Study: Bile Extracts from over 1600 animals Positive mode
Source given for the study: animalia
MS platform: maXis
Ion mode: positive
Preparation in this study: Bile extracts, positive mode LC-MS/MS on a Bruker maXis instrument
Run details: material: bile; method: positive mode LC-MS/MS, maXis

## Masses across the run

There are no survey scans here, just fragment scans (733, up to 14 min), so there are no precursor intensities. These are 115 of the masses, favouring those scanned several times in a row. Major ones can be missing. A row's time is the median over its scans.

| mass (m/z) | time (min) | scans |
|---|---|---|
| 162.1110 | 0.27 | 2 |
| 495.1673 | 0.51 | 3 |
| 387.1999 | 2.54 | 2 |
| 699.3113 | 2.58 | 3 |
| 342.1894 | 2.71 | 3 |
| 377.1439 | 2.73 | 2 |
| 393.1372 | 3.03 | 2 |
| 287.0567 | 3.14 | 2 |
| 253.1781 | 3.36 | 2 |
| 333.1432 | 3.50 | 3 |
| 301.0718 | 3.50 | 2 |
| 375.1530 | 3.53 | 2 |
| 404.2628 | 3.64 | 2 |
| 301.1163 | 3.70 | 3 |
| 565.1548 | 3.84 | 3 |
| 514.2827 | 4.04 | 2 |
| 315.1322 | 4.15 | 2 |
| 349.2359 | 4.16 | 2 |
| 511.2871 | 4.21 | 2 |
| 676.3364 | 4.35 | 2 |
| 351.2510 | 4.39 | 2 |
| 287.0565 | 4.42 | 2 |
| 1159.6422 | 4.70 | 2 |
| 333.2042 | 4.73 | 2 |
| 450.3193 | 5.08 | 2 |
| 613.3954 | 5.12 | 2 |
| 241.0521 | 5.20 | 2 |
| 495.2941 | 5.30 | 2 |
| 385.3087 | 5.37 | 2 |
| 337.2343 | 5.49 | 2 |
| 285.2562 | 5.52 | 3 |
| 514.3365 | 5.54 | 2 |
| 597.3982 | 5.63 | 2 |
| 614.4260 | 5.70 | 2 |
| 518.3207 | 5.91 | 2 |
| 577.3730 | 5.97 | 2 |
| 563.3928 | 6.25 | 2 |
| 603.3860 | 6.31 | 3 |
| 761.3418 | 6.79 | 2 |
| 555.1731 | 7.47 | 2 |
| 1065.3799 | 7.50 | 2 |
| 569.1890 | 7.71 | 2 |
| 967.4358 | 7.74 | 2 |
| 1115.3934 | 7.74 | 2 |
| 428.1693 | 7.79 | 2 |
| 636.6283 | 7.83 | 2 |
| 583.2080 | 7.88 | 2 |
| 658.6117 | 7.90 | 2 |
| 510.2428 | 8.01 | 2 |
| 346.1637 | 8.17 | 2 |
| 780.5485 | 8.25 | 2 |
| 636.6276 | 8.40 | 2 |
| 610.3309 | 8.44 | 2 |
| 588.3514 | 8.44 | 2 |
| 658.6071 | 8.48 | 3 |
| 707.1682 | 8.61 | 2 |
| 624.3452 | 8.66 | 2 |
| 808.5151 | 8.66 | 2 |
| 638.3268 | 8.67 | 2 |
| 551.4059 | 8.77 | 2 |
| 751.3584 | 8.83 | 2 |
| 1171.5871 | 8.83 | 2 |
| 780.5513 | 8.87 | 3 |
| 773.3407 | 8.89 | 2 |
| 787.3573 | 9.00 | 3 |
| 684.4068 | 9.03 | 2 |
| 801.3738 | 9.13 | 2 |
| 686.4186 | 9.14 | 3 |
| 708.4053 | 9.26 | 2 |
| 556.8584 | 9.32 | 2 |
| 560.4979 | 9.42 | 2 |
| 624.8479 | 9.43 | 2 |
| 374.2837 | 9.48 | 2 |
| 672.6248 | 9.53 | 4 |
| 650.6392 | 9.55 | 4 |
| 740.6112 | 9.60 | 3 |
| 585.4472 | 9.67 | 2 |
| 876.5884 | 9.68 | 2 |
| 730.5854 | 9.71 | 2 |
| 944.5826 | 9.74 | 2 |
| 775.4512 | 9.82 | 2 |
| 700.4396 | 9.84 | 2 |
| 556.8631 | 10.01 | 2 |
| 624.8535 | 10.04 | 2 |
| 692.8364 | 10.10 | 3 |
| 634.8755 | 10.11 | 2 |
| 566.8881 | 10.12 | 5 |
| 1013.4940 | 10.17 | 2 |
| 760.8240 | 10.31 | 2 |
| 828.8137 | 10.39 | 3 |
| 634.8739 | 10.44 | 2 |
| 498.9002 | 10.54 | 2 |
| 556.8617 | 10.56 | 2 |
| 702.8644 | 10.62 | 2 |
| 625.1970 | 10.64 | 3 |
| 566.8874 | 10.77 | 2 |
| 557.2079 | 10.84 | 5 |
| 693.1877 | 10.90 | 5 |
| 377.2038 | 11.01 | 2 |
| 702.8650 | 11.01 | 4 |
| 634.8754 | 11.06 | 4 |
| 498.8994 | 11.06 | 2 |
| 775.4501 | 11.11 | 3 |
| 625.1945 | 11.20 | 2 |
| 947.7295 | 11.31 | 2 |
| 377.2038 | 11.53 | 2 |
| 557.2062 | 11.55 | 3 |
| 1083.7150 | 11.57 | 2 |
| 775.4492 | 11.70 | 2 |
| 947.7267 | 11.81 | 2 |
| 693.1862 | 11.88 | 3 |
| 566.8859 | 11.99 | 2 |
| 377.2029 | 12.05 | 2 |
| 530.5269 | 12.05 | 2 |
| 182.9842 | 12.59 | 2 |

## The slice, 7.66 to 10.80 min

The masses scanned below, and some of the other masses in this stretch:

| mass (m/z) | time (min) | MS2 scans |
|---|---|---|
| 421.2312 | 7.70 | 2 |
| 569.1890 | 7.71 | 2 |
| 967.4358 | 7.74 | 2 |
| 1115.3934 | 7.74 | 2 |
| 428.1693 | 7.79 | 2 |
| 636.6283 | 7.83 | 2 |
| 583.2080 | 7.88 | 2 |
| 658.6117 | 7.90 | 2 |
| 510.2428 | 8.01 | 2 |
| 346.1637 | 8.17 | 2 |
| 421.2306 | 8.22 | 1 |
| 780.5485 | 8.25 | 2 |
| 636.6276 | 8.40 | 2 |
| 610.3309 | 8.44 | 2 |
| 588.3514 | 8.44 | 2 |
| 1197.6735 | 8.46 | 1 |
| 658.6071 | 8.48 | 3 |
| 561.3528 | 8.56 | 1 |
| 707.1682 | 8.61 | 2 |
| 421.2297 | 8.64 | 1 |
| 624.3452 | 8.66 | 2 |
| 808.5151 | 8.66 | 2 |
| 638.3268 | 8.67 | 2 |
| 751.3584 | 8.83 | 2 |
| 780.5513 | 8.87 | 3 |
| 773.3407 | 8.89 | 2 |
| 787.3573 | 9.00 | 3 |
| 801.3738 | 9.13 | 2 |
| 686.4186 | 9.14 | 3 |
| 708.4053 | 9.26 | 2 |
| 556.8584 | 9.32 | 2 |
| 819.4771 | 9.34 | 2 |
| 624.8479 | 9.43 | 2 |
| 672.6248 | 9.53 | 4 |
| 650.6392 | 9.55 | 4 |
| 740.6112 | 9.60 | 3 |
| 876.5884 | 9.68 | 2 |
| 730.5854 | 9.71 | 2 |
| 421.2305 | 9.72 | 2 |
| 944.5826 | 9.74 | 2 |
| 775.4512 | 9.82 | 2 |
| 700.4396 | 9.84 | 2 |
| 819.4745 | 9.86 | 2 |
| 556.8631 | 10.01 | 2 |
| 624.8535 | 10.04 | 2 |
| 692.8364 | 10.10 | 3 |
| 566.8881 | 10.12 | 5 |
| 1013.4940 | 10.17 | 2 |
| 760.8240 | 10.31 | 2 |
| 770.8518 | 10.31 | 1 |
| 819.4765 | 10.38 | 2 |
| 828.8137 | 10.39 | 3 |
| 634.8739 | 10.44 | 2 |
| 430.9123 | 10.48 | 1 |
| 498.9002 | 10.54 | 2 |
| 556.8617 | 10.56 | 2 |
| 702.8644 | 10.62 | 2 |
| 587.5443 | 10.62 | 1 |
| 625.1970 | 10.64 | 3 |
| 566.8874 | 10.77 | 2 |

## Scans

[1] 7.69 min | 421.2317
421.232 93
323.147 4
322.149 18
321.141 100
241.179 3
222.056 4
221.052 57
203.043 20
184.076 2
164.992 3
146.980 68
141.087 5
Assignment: The ion is C18H39NaO7P+.
Assigned peaks:
- 141.087 C6H14NaO2+
- 146.980 C2H5NaO4P+
- 203.043 C6H13NaO4P+
- 221.052 C6H15NaO5P+
- 321.141 C12H27NaO6P+
- 421.232 C18H39NaO7P+ precursor

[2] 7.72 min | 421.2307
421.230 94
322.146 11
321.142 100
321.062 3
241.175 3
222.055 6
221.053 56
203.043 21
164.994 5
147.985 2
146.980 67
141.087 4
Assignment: The ion is C18H39NaO7P+.
Assigned peaks:
- 146.980 C2H5NaO4P+
- 203.043 C6H13NaO4P+
- 221.053 C6H15NaO5P+
- 321.142 C12H27NaO6P+
- 421.230 C18H39NaO7P+ precursor

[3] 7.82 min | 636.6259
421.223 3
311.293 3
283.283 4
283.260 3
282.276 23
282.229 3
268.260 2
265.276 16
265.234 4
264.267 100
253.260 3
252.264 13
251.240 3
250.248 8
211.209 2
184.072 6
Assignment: ceramide; Cer 18:1;O2/23:0; C41H81NO3; [M+H]+.
Assigned peaks:
- 264.267 C18H34N+
- 282.276 C18H36NO+

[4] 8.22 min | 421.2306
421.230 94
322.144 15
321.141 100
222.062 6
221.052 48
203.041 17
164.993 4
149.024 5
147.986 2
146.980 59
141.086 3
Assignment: The ion is C18H39NaO7P+. Likely class: Organic phosphoric acids and derivatives.
Assigned peaks:
- 146.980 C2H5NaO4P+
- 221.052 C6H15NaO5P+
- 321.141 C12H27NaO6P+
- 421.230 C18H39NaO7P+ precursor

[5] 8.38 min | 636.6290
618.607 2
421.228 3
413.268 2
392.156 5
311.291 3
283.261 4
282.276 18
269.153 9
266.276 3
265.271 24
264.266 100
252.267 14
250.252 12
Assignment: The fragments point to ceramide: Cer 18:1;O2/23:0, C41H81NO3, [M+H]+.
Assigned peaks:
- 250.252 C17H32N+
- 252.267 C17H34N+
- 264.266 C18H34N+
- 282.276 C18H36NO+
- 283.261 C18H35O2+

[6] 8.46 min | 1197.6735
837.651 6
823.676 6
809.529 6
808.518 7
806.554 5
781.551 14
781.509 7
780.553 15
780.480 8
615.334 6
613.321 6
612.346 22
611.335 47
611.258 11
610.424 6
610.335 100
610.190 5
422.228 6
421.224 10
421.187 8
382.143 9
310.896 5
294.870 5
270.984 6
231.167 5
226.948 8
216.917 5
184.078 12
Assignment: Best ion formula, uncertain: C66H98N2NaO16+. Much of the strong signal is not assigned to this ion.

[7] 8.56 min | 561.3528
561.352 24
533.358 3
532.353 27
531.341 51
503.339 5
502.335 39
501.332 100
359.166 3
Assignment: Best ion formula, uncertain: C34H50NaO5+.
Assigned peaks:
- 531.341 C33H48NaO4+
- 561.352 C34H50NaO5+ precursor

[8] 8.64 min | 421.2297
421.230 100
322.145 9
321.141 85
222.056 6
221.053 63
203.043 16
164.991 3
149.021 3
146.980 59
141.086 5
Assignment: The ion is C18H39NaO7P+.
Assigned peaks:
- 146.980 C2H5NaO4P+
- 203.043 C6H13NaO4P+
- 221.053 C6H15NaO5P+
- 321.141 C12H27NaO6P+
- 421.230 C18H39NaO7P+ precursor

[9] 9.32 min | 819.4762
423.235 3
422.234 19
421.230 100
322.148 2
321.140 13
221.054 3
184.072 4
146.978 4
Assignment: The ion is C36H78NaO14P2+.
Assigned peaks:
- 321.140 C12H27NaO6P+

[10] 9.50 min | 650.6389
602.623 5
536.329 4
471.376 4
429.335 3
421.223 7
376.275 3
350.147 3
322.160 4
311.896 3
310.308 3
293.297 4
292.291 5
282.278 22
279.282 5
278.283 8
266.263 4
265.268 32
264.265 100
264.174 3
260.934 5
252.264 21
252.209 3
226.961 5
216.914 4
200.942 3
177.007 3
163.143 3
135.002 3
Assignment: Fragments are those of a ceramide. Mass fits Cer 18:1;O2/24:0, C42H83NO3, as [M+H]+.
Assigned peaks:
- 264.265 C18H34N+
- 278.283 C19H36N+
- 282.278 C18H36NO+

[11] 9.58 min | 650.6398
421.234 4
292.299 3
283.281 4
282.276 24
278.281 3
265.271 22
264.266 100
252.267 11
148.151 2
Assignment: Fragments are those of a ceramide. Mass fits Cer 18:1;O2/24:0, C42H83NO3, as [M+H]+.
Assigned peaks:
- 252.267 C17H34N+
- 264.266 C18H34N+
- 282.276 C18H36NO+

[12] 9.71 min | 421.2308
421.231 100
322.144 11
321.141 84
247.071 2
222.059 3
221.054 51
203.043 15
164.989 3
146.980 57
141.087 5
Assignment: The ion is C18H39NaO7P+. Likely class: Organic phosphoric acids and derivatives.
Assigned peaks:
- 141.087 C6H14NaO2+
- 146.980 C2H5NaO4P+
- 203.043 C6H13NaO4P+
- 221.054 C6H15NaO5P+
- 321.141 C12H27NaO6P+
- 421.231 C18H39NaO7P+ precursor

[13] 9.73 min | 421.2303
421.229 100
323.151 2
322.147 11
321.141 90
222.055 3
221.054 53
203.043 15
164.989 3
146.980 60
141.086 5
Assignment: The ion is C18H39NaO7P+.
Assigned peaks:
- 146.980 C2H5NaO4P+
- 203.043 C6H13NaO4P+
- 221.054 C6H15NaO5P+
- 321.141 C12H27NaO6P+
- 421.229 C18H39NaO7P+ precursor

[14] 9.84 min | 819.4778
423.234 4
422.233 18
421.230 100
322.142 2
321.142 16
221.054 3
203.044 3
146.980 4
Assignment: The ion is C36H78NaO14P2+. Likely class: Organic phosphoric acids and derivatives.

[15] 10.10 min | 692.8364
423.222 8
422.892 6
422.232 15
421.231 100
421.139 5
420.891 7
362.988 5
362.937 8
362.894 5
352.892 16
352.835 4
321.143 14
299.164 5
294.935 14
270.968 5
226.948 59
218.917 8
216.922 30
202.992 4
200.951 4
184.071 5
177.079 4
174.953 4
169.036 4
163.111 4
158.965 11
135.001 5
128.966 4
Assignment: Likely inorganic or metal-containing ion.

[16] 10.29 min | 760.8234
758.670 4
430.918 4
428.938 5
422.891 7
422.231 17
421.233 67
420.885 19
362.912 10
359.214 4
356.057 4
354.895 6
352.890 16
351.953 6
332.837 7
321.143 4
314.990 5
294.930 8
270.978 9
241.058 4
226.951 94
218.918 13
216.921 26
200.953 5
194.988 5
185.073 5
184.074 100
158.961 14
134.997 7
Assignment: Reads as salt cluster ion (C10H10O20ClNa12+). A better scan would help confirm this.

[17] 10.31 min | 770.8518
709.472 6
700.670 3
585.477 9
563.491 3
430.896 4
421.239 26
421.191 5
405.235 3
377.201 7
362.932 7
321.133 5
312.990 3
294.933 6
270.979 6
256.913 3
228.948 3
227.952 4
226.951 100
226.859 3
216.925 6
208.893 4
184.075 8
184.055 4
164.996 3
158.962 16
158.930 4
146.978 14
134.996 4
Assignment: Likely salt cluster ion. A better scan would help confirm this.

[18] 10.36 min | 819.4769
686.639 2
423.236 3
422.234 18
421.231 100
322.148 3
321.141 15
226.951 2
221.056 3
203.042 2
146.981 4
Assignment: Best ion formula, uncertain: C36H78NaO14P2+.
Assigned peaks:
- 321.141 C12H27NaO6P+

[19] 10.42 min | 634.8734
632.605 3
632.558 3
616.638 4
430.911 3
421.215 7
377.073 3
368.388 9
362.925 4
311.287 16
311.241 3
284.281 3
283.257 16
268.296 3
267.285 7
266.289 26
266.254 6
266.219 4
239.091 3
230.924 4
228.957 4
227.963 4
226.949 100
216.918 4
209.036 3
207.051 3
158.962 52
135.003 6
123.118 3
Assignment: Likely salt cluster ion. A better scan would help confirm this.

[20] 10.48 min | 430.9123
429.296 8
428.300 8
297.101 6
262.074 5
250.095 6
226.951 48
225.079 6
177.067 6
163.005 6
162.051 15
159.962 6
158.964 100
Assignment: Likely salt cluster ion.

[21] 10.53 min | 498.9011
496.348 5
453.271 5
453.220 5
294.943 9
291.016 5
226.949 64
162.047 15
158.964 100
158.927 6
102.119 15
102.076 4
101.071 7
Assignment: Likely salt cluster ion. A better scan would help confirm this.

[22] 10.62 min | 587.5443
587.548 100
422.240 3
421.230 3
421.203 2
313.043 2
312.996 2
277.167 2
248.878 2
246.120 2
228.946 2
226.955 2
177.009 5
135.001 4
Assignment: Likely inorganic or metal-containing ion. A better scan would help confirm this.

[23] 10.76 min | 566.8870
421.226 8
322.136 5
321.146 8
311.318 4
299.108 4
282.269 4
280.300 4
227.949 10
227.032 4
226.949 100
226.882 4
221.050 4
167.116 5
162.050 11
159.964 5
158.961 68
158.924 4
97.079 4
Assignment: Likely salt cluster ion.

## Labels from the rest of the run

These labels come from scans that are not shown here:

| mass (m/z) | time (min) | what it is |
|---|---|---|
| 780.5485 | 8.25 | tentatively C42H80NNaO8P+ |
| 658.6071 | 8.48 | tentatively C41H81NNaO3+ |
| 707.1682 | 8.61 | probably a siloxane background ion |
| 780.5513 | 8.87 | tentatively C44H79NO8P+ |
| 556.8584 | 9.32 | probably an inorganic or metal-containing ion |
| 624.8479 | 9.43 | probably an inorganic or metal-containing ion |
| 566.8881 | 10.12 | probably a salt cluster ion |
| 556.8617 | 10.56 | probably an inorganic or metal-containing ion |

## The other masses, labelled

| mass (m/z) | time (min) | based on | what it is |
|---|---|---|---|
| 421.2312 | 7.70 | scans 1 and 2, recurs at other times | C18H39NaO7P+ (perhaps background, or a peak's tail) |
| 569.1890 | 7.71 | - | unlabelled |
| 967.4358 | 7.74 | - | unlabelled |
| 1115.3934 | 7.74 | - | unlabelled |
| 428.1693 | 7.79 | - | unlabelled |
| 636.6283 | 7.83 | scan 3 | Cer 18:1;O2/23:0, C41H81NO3 [M+H]+ |
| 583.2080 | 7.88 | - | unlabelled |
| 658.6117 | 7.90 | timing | probably [M+Na]+ of the molecule that gives 636.6283 (Cer 18:1;O2/23:0) |
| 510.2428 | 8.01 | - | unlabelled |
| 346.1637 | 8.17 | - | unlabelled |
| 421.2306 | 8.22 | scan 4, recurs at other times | C18H39NaO7P+ (perhaps background, or a peak's tail) |
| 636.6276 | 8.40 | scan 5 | Cer 18:1;O2/23:0, C41H81NO3 [M+H]+ |
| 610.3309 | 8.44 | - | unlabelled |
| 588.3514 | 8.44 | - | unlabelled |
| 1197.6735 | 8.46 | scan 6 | tentatively C66H98N2NaO16+ (the spectrum may be mixed) |
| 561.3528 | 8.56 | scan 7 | tentatively C34H50NaO5+ |
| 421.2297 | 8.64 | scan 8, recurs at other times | C18H39NaO7P+ (perhaps background, or a peak's tail) |
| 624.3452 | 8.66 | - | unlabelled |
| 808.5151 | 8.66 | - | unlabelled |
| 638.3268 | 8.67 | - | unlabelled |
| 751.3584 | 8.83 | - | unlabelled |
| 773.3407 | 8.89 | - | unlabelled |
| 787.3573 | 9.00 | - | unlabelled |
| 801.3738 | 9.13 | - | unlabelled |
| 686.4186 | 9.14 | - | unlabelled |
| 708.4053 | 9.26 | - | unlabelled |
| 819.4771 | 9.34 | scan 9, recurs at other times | C36H78NaO14P2+ (perhaps background, or a peak's tail) |
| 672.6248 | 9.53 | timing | probably [M+Na]+ of the molecule that gives 650.6392 (Cer 18:1;O2/24:0) |
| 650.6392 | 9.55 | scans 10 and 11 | Cer 18:1;O2/24:0, C42H83NO3 [M+H]+ |
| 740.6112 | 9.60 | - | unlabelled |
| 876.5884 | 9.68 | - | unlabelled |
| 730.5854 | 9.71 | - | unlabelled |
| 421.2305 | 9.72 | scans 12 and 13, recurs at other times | C18H39NaO7P+ (perhaps background, or a peak's tail) |
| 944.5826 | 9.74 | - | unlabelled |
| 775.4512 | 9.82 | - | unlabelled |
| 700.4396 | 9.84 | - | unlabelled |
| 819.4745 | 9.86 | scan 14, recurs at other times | C36H78NaO14P2+ (perhaps background, or a peak's tail) |
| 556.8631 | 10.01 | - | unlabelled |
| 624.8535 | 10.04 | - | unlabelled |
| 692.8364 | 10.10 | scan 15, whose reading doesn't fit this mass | unlabelled |
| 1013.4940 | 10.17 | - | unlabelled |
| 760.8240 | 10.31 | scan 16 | probably a salt cluster ion |
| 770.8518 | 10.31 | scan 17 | probably a salt cluster ion |
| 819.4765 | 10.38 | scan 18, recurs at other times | tentatively C36H78NaO14P2+ (perhaps background, or a peak's tail) |
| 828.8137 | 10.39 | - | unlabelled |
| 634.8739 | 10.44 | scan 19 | probably a salt cluster ion |
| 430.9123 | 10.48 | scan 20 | probably a salt cluster ion |
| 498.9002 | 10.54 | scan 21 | probably a salt cluster ion |
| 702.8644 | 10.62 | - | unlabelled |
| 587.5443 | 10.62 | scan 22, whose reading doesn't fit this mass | unlabelled |
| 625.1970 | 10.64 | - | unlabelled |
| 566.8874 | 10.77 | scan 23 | probably a salt cluster ion |

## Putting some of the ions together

- At 7.83 min, 2 masses probably come from one molecule, Cer 18:1;O2/23:0 (C41H81NO3): 636.6283 [M+H]+ and 658.6117 [M+Na]+.
- At 9.55 min, 2 masses probably come from one molecule, Cer 18:1;O2/24:0 (C42H83NO3): 650.6392 [M+H]+ and 672.6248 [M+Na]+.